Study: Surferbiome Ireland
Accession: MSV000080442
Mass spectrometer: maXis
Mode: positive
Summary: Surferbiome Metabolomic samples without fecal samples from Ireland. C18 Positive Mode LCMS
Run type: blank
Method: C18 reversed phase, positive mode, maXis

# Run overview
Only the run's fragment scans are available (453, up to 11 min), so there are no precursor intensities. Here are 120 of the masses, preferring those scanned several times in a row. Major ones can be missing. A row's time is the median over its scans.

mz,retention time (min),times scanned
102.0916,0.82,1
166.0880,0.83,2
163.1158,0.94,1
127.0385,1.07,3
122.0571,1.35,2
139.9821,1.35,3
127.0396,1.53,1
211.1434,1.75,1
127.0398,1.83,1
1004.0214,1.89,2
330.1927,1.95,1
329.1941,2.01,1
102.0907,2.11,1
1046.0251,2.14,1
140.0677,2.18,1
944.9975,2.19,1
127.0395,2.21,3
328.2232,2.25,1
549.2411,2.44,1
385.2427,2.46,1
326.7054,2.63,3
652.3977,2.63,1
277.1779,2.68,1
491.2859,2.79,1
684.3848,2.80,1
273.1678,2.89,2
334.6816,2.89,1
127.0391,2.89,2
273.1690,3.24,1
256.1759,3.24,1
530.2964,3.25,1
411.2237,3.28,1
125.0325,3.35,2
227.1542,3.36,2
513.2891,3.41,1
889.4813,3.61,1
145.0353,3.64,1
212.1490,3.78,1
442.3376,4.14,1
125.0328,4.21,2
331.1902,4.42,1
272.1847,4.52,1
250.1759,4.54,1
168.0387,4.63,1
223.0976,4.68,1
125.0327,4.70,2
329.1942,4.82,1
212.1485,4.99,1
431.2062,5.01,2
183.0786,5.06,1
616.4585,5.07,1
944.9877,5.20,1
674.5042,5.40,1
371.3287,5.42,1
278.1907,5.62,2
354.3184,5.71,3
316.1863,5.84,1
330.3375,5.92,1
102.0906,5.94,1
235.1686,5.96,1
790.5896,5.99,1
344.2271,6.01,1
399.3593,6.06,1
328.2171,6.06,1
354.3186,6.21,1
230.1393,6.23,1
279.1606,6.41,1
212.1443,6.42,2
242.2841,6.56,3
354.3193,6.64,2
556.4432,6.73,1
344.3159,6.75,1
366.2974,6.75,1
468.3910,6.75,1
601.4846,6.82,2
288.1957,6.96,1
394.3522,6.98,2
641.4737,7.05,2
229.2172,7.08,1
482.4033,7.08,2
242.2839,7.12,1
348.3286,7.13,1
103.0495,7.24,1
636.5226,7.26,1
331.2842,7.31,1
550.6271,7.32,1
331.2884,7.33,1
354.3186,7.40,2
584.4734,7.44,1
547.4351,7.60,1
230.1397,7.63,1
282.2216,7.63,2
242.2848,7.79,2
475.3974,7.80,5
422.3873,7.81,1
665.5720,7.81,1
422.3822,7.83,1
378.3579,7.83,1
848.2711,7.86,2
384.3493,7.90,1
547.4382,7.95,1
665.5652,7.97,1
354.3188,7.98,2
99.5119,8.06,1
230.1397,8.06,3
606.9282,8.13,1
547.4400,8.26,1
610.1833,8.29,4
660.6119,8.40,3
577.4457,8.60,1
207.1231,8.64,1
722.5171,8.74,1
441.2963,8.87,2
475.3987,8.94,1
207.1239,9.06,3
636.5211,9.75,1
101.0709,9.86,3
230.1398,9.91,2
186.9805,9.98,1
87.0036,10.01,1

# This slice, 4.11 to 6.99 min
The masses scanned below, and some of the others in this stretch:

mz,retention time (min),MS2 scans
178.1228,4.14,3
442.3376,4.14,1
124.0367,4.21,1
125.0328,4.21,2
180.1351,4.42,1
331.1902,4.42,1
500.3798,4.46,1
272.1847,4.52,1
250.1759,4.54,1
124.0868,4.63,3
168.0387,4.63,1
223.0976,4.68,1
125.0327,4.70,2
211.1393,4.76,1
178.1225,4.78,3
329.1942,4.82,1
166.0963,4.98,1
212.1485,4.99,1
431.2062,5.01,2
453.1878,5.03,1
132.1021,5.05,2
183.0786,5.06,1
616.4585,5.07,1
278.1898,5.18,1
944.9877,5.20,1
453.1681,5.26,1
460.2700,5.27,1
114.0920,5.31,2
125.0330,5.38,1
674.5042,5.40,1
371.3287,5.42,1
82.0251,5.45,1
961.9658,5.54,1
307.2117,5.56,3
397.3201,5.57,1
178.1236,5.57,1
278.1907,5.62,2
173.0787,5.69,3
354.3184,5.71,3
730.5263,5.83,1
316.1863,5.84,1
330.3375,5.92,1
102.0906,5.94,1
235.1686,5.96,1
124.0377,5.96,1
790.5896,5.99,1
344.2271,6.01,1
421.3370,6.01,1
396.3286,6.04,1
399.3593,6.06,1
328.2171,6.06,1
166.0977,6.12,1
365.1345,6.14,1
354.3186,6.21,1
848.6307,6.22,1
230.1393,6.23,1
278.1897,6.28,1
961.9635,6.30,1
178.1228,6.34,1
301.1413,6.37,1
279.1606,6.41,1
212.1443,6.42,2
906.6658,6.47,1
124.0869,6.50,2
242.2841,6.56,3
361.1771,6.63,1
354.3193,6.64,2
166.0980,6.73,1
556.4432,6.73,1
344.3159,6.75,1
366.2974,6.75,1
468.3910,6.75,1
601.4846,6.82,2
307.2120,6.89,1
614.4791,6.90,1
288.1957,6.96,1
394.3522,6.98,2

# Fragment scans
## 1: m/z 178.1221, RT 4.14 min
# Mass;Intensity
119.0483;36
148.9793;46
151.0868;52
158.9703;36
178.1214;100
Composition C11H16NO+; not identified further. This scan alone may not settle the call.

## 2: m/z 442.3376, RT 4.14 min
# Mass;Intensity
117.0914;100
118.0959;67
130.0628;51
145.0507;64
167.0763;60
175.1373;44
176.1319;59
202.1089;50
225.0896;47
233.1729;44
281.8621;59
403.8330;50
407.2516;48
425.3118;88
Precursor loses NH3 to 425.3118. Fragments with one fitting formula: 117.0914 C6H13O2+.

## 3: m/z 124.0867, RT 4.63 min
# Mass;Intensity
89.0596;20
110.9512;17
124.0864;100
Composition C6H10N3+; not identified further. This scan alone may not settle the call.

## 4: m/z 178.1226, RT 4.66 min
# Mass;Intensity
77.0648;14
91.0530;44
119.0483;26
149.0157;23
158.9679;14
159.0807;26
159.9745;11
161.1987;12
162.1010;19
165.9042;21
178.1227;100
Tentative composition C11H16NO+.

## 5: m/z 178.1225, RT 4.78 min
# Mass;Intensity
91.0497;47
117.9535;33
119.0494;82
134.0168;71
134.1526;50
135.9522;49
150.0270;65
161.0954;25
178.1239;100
Tentative composition C11H16NO+.

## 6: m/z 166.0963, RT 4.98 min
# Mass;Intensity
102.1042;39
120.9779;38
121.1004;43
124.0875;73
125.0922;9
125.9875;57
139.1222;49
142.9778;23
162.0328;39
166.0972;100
Fragments with one fitting formula: 121.1004 C9H13+.

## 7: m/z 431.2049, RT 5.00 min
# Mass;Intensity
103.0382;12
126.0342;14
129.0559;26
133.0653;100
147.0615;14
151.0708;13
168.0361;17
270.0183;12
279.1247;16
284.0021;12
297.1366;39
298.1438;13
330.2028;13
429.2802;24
Tentative composition C24H31O7+. This scan alone may not settle the call. Much of the strong signal is not assigned to this ion.

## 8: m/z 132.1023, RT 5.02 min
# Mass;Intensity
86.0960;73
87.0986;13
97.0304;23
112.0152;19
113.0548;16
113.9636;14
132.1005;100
Likely formula C6H13NO2 ([M+H]+, ion C6H14NO2+).

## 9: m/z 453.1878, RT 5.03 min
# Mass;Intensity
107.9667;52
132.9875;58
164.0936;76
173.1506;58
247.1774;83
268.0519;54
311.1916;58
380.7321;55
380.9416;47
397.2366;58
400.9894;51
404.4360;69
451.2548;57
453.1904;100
Tentative composition C24H30NaO7+. This ion alone may not settle the call. Much of the strong signal is not assigned to this ion.

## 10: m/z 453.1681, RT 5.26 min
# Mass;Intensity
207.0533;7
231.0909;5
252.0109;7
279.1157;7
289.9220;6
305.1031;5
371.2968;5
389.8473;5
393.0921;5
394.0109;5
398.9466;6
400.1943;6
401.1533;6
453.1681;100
Tentative composition C24H30KO6+. This ion alone may not settle the call.

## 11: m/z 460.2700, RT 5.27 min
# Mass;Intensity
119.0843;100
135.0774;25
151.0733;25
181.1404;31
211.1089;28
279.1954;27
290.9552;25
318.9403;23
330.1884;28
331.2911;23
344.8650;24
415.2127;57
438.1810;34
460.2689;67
Precursor loses C2H7N to 415.2127.

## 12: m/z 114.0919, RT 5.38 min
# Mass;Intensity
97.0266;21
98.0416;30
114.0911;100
Tentative composition C6H12NO+. This ion alone may not settle the call.

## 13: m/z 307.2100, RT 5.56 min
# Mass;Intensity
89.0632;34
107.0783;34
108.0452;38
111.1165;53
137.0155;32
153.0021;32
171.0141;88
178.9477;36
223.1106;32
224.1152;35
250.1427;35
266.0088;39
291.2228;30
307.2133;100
Fragments with one fitting formula: 111.1165 C8H15+.

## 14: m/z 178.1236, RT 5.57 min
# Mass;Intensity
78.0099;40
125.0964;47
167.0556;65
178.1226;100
Tentative composition C11H16NO+. This scan alone may not settle the call.
Fragment ions:
178.1226: precursor
125.0964: C8H13O+ (C3H3N lost)

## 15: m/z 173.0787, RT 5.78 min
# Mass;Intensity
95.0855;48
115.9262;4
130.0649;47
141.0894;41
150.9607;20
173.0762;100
No annotation.

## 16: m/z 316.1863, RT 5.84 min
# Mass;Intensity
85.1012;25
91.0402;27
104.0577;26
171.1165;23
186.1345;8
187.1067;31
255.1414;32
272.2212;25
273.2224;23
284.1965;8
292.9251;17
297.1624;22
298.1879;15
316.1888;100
Fragments with one fitting formula: 85.1012 C6H13+.

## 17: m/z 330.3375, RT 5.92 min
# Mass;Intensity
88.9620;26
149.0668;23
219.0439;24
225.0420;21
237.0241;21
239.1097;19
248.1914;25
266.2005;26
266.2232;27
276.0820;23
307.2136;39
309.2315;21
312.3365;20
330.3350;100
Tentative composition C20H44NO2+. Much of the strong signal is not assigned to this ion.

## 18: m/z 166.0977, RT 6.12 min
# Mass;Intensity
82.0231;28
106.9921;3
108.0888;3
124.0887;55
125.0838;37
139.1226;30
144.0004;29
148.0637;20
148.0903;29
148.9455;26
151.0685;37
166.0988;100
Tentative composition C8H12N3O+. This spectrum alone may not be enough to confirm it.

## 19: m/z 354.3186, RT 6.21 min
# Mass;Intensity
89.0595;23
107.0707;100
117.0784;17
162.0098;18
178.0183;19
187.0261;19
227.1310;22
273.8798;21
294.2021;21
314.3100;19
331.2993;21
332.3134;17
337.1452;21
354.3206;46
Fragments with one fitting formula: 107.0707 C4H11O3+, 89.0595 C4H9O2+.

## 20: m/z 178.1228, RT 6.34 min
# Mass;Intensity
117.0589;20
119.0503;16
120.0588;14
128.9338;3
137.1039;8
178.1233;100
Tentative composition C11H16NO+. This scan alone may not settle the call.

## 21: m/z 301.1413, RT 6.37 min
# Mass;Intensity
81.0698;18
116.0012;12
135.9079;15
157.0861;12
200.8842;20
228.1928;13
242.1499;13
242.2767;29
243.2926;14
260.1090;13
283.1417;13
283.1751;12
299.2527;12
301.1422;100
Tentative composition C16H22NaO4+. This ion alone may not settle the call. Much of the strong signal is not assigned to this ion.

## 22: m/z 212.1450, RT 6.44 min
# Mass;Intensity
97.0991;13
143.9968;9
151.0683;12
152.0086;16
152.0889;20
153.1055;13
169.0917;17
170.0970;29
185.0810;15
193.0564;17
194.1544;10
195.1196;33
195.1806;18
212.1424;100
Precursor loses C3H6 to 170.0970. Fragments with one fitting formula: 170.0970 C12H12N+.

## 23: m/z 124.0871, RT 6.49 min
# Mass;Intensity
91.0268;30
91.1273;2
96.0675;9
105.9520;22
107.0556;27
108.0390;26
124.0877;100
Tentative composition C6H10N3+.

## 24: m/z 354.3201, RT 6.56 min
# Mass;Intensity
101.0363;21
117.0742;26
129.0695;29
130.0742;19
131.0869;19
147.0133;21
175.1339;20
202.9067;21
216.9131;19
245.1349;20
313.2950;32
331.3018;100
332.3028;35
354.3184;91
Fragments with one fitting formula: 129.0695 C10H9+.

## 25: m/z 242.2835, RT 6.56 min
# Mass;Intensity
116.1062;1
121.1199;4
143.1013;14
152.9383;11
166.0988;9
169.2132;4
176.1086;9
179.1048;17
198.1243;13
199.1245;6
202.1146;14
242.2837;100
Tentative composition C16H36N+. This scan alone may not settle the call.

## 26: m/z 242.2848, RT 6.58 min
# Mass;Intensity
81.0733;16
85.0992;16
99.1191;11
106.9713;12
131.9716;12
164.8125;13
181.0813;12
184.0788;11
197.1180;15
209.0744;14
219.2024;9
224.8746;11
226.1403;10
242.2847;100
Tentative composition C16H36N+. Much of the strong signal is not assigned to this ion.

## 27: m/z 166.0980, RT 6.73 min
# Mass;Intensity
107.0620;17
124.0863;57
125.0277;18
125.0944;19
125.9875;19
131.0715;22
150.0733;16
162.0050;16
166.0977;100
Tentative composition C8H12N3O+. This spectrum alone may not be enough to confirm it.

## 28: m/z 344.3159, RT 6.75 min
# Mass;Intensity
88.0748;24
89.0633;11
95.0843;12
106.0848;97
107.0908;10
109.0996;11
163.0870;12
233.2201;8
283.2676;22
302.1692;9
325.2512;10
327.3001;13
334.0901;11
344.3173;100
Likely formula C20H41NO3 ([M+H]+, ion C20H42NO3+).

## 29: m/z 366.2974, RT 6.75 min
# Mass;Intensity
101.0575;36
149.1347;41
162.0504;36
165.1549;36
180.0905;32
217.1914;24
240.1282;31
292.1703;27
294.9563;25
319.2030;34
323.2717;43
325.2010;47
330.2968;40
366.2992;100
Comes out with scan 28, and together they fit one molecule, C20H41NO3, as [M+H]+ there and [M+Na]+ here. The ion is then C20H41NNaO3+.

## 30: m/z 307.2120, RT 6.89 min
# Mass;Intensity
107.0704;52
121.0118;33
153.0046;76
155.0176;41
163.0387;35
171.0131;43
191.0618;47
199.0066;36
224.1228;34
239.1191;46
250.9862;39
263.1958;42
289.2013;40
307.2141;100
Precursor loses H2O to 289.2013. Fragments with one fitting formula: 107.0704 C4H11O3+.

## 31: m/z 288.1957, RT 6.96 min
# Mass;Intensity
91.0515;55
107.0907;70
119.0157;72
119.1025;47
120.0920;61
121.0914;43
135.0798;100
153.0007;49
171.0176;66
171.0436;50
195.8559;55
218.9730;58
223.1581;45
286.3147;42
Tentative composition C18H26NO2+. Much of the strong signal is not assigned to this ion.

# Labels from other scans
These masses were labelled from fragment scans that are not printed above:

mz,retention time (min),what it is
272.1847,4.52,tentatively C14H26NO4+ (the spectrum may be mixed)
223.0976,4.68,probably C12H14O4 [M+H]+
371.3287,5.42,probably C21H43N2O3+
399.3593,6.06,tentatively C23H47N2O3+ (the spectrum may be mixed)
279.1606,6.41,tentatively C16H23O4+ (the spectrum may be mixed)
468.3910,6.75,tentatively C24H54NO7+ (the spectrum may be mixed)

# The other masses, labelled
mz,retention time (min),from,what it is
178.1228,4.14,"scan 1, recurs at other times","probably C11H16NO+ (perhaps background, or a peak's tail)"
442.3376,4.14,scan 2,unknown
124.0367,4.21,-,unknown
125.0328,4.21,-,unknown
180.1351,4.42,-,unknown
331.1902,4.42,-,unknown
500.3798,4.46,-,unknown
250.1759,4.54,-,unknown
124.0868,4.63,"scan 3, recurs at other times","probably C6H10N3+ (perhaps background, or a peak's tail)"
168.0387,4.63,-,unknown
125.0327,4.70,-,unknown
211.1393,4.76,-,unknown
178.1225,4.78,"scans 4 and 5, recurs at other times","tentatively C11H16NO+ (perhaps background, or a peak's tail)"
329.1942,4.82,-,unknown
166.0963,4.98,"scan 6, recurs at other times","unknown (perhaps background, or a peak's tail)"
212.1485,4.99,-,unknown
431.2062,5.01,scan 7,tentatively C24H31O7+ (the spectrum may be mixed)
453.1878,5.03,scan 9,tentatively C24H30NaO7+ (the spectrum may be mixed)
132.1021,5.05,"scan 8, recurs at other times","probably C6H13NO2 [M+H]+ (perhaps background, or a peak's tail)"
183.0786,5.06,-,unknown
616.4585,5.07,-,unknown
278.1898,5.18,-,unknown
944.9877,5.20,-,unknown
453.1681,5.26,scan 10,tentatively C24H30KO6+
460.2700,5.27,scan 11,unknown
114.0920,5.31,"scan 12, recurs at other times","tentatively C6H12NO+ (perhaps background, or a peak's tail)"
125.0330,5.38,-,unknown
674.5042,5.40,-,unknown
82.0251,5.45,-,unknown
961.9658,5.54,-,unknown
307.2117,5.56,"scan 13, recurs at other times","unknown (perhaps background, or a peak's tail)"
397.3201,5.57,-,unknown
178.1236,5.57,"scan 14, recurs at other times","tentatively C11H16NO+ (perhaps background, or a peak's tail)"
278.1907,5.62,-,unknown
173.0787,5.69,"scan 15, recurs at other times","unknown (perhaps background, or a peak's tail)"
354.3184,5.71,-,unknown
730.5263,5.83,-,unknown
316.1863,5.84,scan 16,unknown
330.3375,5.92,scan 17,tentatively C20H44NO2+ (the spectrum may be mixed)
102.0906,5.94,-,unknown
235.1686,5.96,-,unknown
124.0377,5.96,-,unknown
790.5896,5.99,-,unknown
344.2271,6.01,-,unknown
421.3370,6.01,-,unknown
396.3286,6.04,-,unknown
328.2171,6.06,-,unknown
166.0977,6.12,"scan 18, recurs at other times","tentatively C8H12N3O+ (perhaps background, or a peak's tail)"
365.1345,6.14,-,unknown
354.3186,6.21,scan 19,unknown
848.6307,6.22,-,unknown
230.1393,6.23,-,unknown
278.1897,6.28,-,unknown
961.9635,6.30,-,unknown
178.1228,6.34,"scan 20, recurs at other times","tentatively C11H16NO+ (perhaps background, or a peak's tail)"
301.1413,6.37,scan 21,tentatively C16H22NaO4+ (the spectrum may be mixed)
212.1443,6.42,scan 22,unknown
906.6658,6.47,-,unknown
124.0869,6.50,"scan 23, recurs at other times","tentatively C6H10N3+ (perhaps background, or a peak's tail)"
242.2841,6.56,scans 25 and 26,tentatively C16H36N+
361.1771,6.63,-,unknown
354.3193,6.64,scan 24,unknown
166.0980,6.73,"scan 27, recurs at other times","tentatively C8H12N3O+ (perhaps background, or a peak's tail)"
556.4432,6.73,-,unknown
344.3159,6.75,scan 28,probably C20H41NO3 [M+H]+
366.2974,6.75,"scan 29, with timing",probably [M+Na]+ of the molecule that gives 344.3159 (C20H41NO3)
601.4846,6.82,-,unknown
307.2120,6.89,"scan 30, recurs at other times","unknown (perhaps background, or a peak's tail)"
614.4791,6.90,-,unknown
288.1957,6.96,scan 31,tentatively C18H26NO2+ (the spectrum may be mixed)
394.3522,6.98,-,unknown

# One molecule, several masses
- At 6.75 min, 2 masses probably come from one molecule, C20H41NO3: 344.3159 [M+H]+ and 366.2974 [M+Na]+.